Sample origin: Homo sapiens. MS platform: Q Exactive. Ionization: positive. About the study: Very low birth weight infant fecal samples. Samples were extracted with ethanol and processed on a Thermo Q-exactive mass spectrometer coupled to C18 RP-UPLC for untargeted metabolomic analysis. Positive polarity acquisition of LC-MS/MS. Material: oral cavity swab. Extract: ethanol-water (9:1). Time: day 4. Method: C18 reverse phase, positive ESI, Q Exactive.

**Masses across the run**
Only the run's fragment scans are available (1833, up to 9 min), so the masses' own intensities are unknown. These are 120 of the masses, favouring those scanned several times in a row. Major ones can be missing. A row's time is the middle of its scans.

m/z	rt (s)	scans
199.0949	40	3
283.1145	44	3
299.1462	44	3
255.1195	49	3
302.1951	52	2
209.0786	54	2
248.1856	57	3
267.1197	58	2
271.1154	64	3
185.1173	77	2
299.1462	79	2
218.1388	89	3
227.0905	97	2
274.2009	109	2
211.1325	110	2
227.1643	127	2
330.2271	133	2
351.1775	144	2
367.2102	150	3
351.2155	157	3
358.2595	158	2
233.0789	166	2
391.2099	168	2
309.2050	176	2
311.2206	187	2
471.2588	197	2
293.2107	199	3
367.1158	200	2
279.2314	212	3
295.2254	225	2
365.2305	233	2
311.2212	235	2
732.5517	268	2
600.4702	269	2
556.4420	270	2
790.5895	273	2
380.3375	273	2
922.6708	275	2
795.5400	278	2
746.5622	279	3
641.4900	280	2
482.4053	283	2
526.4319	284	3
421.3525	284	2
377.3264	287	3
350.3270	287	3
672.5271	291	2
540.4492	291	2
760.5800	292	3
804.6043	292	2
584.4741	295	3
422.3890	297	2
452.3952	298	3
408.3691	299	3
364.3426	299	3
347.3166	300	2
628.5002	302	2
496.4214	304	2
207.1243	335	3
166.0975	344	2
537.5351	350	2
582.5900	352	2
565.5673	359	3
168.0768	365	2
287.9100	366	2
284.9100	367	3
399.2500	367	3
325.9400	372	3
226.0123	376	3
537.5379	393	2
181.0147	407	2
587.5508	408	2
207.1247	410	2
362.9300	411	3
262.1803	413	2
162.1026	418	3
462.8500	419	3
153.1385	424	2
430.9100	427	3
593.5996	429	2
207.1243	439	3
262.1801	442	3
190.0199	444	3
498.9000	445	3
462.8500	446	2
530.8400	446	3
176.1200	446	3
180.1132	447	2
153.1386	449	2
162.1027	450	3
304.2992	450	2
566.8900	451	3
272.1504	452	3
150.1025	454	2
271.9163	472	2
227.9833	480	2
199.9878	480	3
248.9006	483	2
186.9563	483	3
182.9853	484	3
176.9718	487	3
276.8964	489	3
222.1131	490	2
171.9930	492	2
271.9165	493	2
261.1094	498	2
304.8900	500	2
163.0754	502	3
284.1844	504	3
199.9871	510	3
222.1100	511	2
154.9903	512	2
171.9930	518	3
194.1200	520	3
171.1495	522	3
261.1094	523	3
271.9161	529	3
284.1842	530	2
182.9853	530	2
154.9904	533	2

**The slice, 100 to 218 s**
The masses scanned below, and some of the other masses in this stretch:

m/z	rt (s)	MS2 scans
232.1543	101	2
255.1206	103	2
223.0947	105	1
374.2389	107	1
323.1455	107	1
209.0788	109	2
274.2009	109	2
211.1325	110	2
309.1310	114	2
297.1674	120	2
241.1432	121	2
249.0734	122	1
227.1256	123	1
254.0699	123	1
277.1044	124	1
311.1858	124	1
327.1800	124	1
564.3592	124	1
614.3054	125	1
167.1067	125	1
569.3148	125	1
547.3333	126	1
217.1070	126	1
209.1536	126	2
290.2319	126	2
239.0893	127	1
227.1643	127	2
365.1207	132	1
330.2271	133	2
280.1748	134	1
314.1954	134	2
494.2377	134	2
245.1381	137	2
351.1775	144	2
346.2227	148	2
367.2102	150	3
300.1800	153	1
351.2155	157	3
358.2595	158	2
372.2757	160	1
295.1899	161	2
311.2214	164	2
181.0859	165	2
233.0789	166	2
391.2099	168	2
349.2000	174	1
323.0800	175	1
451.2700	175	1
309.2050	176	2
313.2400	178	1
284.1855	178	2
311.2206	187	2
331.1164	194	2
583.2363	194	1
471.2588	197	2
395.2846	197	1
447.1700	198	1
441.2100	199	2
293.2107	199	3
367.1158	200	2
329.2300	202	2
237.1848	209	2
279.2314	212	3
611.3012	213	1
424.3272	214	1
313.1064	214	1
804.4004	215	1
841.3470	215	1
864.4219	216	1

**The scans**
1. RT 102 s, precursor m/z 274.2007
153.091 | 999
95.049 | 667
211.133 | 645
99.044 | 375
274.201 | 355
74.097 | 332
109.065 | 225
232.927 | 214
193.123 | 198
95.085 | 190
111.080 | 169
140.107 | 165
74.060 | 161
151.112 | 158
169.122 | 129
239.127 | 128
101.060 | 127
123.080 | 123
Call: Tentative composition C14H28NO4+. Confidence 0.69.

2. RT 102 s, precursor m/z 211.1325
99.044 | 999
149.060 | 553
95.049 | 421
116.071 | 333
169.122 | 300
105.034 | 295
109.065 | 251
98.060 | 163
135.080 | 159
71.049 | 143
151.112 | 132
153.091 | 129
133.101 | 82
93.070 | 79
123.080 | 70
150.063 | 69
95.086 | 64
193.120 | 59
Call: Mass differences fit C2H2O to 169.122, C2H4O2 to 151.112. Likely formula C12H18O3 ([M+H]+, ion C12H19O3+). Confidence 0.86.

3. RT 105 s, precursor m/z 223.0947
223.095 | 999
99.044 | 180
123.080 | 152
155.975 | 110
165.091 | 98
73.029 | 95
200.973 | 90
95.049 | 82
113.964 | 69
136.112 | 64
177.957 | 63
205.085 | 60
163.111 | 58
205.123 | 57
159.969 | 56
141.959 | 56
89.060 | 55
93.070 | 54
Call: Mass differences fit H2O to 205.085. Likely formula C10H16O4 ([M+Na]+, ion C10H16NaO4+). This scan alone may not settle the call. Confidence 0.84.

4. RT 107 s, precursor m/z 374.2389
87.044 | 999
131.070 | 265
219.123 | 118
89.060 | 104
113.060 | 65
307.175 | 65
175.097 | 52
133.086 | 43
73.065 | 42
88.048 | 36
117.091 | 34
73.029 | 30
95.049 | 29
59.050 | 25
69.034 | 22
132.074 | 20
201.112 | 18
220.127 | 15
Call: Peaks explained: 307.175 C14H27O7+, 175.097 C8H15O4+, 131.070 C6H11O3+, 113.060 C6H9O2+, 89.060 C4H9O2+, 87.044 C4H7O2+. Tentative composition C15H36NO9+. Confidence 0.66.
Chance of each structure for C15H32O9 [M+NH4]+:
0.41 COC(O)COCCOCCOCCOCCOCCOCCO
0.59 not listed

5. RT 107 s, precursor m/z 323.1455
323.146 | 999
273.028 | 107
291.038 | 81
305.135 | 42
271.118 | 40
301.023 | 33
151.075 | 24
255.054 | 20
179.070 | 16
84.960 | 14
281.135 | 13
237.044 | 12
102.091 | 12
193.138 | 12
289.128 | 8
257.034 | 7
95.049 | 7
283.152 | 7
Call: Mass differences fit H2O to 305.135, C2H2O to 281.135. Assigned ions: 305.135 C15H22NaO5+, 271.118 C13H19O6+, 151.075 C9H11O2+. Tentative composition C15H24NaO6+.

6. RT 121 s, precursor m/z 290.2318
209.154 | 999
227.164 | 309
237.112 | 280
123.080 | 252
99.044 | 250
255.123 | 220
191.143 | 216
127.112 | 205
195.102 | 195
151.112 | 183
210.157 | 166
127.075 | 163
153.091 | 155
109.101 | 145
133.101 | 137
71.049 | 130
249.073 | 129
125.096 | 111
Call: Likely formula C15H28O4 ([M+NH4]+, ion C15H32NO4+). Confidence 0.80.

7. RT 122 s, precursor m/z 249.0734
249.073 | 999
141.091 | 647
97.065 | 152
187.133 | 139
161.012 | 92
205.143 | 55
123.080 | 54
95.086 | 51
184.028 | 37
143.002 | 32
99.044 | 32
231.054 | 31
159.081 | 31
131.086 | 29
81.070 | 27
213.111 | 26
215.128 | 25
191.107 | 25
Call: Likely formula C11H14O5 ([M+Na]+, ion C11H14NaO5+). This scan alone may not settle the call. Confidence 0.71.

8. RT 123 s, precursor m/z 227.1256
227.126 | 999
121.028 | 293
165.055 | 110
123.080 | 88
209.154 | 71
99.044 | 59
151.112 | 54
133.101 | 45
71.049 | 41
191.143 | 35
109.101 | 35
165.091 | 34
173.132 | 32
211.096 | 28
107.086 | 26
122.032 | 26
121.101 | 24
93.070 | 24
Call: Small ions: 71.049 C4H7O+.

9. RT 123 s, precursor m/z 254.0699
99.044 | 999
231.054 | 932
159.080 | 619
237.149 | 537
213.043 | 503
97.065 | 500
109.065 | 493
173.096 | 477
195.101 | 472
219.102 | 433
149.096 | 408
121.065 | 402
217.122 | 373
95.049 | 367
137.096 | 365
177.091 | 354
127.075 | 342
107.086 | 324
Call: Reads as calcium adduct ion (CaC10H16NO4+). Confidence 0.54.

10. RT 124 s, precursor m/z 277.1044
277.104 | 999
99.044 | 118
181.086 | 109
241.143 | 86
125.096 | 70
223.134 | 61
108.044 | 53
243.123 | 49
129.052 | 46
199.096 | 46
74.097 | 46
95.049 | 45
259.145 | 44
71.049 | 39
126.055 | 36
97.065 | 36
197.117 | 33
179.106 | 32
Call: Peaks explained: 181.086 C10H13O3+, 125.096 C8H13O+, 99.044 C5H7O2+. Likely formula C13H18O5 ([M+Na]+, ion C13H18NaO5+). Confidence 0.75.

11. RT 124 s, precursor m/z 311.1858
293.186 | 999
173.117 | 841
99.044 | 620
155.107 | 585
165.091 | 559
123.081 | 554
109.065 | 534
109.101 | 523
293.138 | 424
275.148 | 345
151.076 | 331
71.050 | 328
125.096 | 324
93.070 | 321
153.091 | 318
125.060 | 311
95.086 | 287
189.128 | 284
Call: Small ions: 109.101 C8H13+, 95.086 C7H11+, 93.070 C7H9+, 71.050 C4H7O+.

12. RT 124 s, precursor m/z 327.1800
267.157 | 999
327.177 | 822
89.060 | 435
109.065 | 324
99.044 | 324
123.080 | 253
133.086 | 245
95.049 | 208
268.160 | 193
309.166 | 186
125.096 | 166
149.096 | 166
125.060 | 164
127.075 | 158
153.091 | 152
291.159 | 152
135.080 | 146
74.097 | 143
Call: Mass differences fit 2 H2O to 291.159. Small ions: 133.086 C6H13O3+, 89.060 C4H9O2+, 74.097 C4H12N+. Often a marker: 133.086 (polyethylene glycol unit), 89.060 (polyethylene glycol unit); isomers are possible.

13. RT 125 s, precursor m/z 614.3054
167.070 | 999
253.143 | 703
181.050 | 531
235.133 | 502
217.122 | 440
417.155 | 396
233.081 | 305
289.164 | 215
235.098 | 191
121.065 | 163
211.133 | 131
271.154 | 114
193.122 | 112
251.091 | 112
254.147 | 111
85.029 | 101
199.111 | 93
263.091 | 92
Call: [M+NH4]+ of C26H44O15; a weak lead is CC(CC=CCC(C)C(CC(=O)O)OC1OC(COC2OC(C)C(O)C(O)C2O)C(O)C(O)C1O)C(O)CC(=O)O or something close to it. Confidence 0.51.
Chance of each structure for C26H44O15 [M+NH4]+:
0.12 CC(CC=CCC(C)C(CC(=O)O)OC1OC(COC2OC(C)C(O)C(O)C2O)C(O)C(O)C1O)C(O)CC(=O)O
0.88 not listed

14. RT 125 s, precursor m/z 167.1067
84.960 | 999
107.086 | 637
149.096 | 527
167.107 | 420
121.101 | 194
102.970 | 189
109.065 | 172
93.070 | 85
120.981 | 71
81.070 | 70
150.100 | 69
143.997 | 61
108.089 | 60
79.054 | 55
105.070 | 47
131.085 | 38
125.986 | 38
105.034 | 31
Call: Mass differences fit H2O to 149.096, CH2O2 to 121.101, C2H4O2 to 107.086. The ion is C10H15O2+. Confidence 1.00.

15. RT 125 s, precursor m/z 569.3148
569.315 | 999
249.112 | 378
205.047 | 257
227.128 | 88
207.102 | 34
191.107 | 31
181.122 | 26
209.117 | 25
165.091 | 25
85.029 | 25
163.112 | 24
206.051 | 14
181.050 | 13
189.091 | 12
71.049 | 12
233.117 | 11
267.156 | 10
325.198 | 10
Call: [M+Na]+ of C24H50O13, probably dodecaethylene glycol, OCCOCCOCCOCCOCCOCCOCCOCCOCCOCCOCCOCCO. Confidence 0.78. Class: Organooxygen compounds. Another ion of the same compound would help confirm this.

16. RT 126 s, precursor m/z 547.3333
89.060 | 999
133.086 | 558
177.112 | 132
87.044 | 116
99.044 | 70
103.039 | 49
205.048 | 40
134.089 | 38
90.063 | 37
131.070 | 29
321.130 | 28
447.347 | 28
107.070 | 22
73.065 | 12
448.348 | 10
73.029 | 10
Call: Appears at about the same time as scan 15, and the two masses fit one molecule, C24H50O13, as [M+Na]+ there and [M+H]+ here. [M+H]+ of C24H50O13, probably dodecaethylene glycol, OCCOCCOCCOCCOCCOCCOCCOCCOCCOCCOCCOCCO. Confidence 0.83.
Chance of each structure for C24H50O13 [M+H]+:
0.83 dodecaethylene glycol, OCCOCCOCCOCCOCCOCCOCCOCCOCCOCCOCCOCCO
0.17 not listed

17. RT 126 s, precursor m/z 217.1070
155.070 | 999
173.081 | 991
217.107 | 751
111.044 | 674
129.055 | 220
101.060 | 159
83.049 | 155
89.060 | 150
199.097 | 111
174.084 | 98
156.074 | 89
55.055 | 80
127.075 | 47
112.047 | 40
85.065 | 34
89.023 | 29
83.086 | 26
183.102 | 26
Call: Mass differences fit H2O to 199.097. Assigned product ions: 173.081 C8H13O4+, 155.070 C8H11O3+, 129.055 C6H9O3+, 111.044 C6H7O2+, 101.060 C5H9O2+, 83.049 C5H7O+. [M+H]+ of C10H16O5; best candidate, uncertain: Lactone G (AA-DEG), O=C1CCCCC(=O)OCCOCCO1. Confidence 0.63.
Chance of each structure for C10H16O5 [M+H]+:
0.63 Lactone G (AA-DEG), O=C1CCCCC(=O)OCCOCCO1
0.37 not listed

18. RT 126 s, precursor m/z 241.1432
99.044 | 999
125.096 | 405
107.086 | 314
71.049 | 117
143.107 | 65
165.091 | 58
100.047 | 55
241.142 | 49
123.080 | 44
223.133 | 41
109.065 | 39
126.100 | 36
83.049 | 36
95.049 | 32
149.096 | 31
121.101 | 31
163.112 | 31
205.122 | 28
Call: Assigned ions: 125.096 C8H13O+, 107.086 C8H11+, 99.044 C5H7O2+. Likely formula C13H20O4 ([M+H]+, ion C13H21O4+). Confidence 0.86.
Chance of each structure for C13H20O4 [M+H]+:
0.13 6,6-dimethylundecane-2,5,7,10-tetrone, CC(=O)CCC(=O)C(C)(C)C(=O)CCC(C)=O (in silico)
0.08 tridecane-2,5,9,12-tetrone, CC(=O)CCC(=O)CCCC(=O)CCC(C)=O
0.03 CC12CCC3(OO1)C(C)(C)CCC(=O)C3(C)O2
0.76 not listed

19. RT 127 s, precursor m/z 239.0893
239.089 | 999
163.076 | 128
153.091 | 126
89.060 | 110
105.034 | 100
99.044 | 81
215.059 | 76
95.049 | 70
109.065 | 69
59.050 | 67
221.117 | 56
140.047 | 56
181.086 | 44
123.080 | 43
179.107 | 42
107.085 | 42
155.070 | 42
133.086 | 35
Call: Comes out with scan 17, and the two masses fit one molecule, C10H16O5, as [M+H]+ there and [M+Na]+ here. That would make the ion C10H16NaO5+.

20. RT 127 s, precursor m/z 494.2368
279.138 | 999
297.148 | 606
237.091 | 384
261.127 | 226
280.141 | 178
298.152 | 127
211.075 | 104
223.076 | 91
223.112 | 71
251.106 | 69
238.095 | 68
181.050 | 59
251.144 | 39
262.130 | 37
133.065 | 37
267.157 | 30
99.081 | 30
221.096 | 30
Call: The ion is C25H36NO9+. Confidence 1.00.

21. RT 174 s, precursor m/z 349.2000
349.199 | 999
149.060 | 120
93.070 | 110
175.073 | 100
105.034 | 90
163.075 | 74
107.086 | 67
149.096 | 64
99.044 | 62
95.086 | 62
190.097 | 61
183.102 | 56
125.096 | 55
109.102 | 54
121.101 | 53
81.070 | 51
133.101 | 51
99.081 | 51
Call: Tentative composition C20H29O5+. This scan alone may not settle the call. Confidence 0.83.

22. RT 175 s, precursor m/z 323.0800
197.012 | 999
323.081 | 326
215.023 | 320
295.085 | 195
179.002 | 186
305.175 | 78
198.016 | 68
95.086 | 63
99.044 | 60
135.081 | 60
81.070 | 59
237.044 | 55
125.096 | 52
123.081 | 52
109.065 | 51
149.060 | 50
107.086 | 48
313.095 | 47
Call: Likely metal adduct ion. This scan alone may not settle the call. Confidence 0.67.

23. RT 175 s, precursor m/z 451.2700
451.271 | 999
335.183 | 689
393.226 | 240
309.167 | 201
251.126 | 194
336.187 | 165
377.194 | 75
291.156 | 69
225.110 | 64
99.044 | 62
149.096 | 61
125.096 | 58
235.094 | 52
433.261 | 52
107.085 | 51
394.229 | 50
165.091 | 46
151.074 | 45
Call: Small ions: 107.085 C8H11+.

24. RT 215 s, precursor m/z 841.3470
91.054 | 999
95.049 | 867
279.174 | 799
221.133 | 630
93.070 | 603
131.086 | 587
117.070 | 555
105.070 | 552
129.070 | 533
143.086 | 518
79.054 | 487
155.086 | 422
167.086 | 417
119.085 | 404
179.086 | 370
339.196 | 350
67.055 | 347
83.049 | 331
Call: Small ions: 131.086 C10H11+, 117.070 C9H9+, 105.070 C8H9+, 93.070 C7H9+, 91.054 C7H7+. Often a marker: 91.054 (benzyl or tropylium); isomers are possible.

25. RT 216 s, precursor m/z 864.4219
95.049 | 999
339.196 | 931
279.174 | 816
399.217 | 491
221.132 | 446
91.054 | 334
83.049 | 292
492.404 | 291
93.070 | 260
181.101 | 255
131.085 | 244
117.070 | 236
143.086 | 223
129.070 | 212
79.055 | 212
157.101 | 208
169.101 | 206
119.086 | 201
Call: Small ions: 143.086 C11H11+, 131.085 C10H11+, 117.070 C9H9+, 93.070 C7H9+, 91.054 C7H7+. Often a marker: 91.054 (benzyl or tropylium); isomers are possible.

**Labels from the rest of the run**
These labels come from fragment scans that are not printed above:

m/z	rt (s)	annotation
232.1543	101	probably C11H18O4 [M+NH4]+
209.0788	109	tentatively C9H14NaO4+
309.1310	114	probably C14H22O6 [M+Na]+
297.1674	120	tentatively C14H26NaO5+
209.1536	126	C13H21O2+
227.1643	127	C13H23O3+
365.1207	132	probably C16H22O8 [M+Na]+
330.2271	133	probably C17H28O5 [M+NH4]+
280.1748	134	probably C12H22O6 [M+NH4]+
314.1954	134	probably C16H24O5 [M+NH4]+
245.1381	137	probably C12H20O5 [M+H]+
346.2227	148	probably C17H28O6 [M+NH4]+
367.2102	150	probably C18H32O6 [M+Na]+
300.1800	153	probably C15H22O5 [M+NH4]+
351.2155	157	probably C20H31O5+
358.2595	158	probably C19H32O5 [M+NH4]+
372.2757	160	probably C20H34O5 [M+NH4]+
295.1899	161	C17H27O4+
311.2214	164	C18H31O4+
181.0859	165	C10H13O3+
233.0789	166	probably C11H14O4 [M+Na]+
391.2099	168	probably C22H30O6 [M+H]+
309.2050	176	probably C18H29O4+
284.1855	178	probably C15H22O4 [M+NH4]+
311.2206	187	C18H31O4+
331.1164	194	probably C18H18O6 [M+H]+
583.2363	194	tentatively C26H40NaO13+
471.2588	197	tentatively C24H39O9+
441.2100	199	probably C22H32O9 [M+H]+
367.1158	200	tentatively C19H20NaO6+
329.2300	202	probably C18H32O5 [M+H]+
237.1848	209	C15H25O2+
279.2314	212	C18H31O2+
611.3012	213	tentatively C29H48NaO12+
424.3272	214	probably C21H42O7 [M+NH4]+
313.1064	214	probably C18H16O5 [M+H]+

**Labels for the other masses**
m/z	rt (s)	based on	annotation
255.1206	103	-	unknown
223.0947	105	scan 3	probably C10H16O4 [M+Na]+
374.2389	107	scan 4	tentatively C15H36NO9+
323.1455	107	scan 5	tentatively C15H24NaO6+
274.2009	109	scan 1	tentatively C14H28NO4+
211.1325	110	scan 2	probably C12H18O3 [M+H]+
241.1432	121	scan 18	probably C13H20O4 [M+H]+
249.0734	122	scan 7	probably C11H14O5 [M+Na]+
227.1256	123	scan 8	unknown
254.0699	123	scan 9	probably a calcium adduct ion
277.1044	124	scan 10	probably C13H18O5 [M+Na]+
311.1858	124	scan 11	unknown
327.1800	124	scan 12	unknown
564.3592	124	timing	probably [M+NH4]+ of the molecule that gives 547.3333 (likely dodecaethylene glycol), usually a lab contaminant
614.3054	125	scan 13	tentatively CC(CC=CCC(C)C(CC(=O)O)OC1OC(COC2OC(C)C(O)C(O)C2O)C(O)C(O)C1O)C(O)CC(=O)O or an isomer, C26H44O15 [M+NH4]+
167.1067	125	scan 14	C10H15O2+
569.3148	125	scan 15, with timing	probably [M+Na]+ of the molecule that gives 547.3333 (likely dodecaethylene glycol), usually a lab contaminant
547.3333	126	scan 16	likely dodecaethylene glycol, C24H50O13 [M+H]+, usually a lab contaminant
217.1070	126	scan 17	tentatively Lactone G (AA-DEG), C10H16O5 [M+H]+, usually a lab contaminant
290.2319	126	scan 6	probably C15H28O4 [M+NH4]+
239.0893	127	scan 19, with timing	probably [M+Na]+ of the molecule that gives 217.1070 (tentatively Lactone G (AA-DEG)), usually a lab contaminant
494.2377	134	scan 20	C25H36NO9+
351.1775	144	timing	probably [M+Na]+ of the molecule that gives 346.2227 (C17H28O6)
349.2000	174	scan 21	tentatively C20H29O5+
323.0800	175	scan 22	probably a metal adduct ion
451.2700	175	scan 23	unknown
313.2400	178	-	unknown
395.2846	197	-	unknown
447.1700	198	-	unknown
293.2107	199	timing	probably [M+H-2H2O]+ of the molecule that gives 329.2300 (C18H32O5)
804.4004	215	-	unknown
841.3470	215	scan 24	unknown
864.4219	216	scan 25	unknown

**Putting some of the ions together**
- At 126 s, 3 masses probably come from one molecule, likely dodecaethylene glycol (C24H50O13), usually a lab contaminant: 547.3333 [M+H]+, 569.3148 [M+Na]+ and 564.3592 [M+NH4]+.
- At 126 s, 2 masses probably come from one molecule, tentatively Lactone G (AA-DEG) (C10H16O5), usually a lab contaminant: 217.1070 [M+H]+ and 239.0893 [M+Na]+.
- At 148 s, 2 masses probably come from one molecule, C17H28O6: 346.2227 [M+NH4]+ and 351.1775 [M+Na]+.
- At 202 s, 2 masses probably come from one molecule, C18H32O5: 329.2300 [M+H]+ and 293.2107 [M+H-2H2O]+.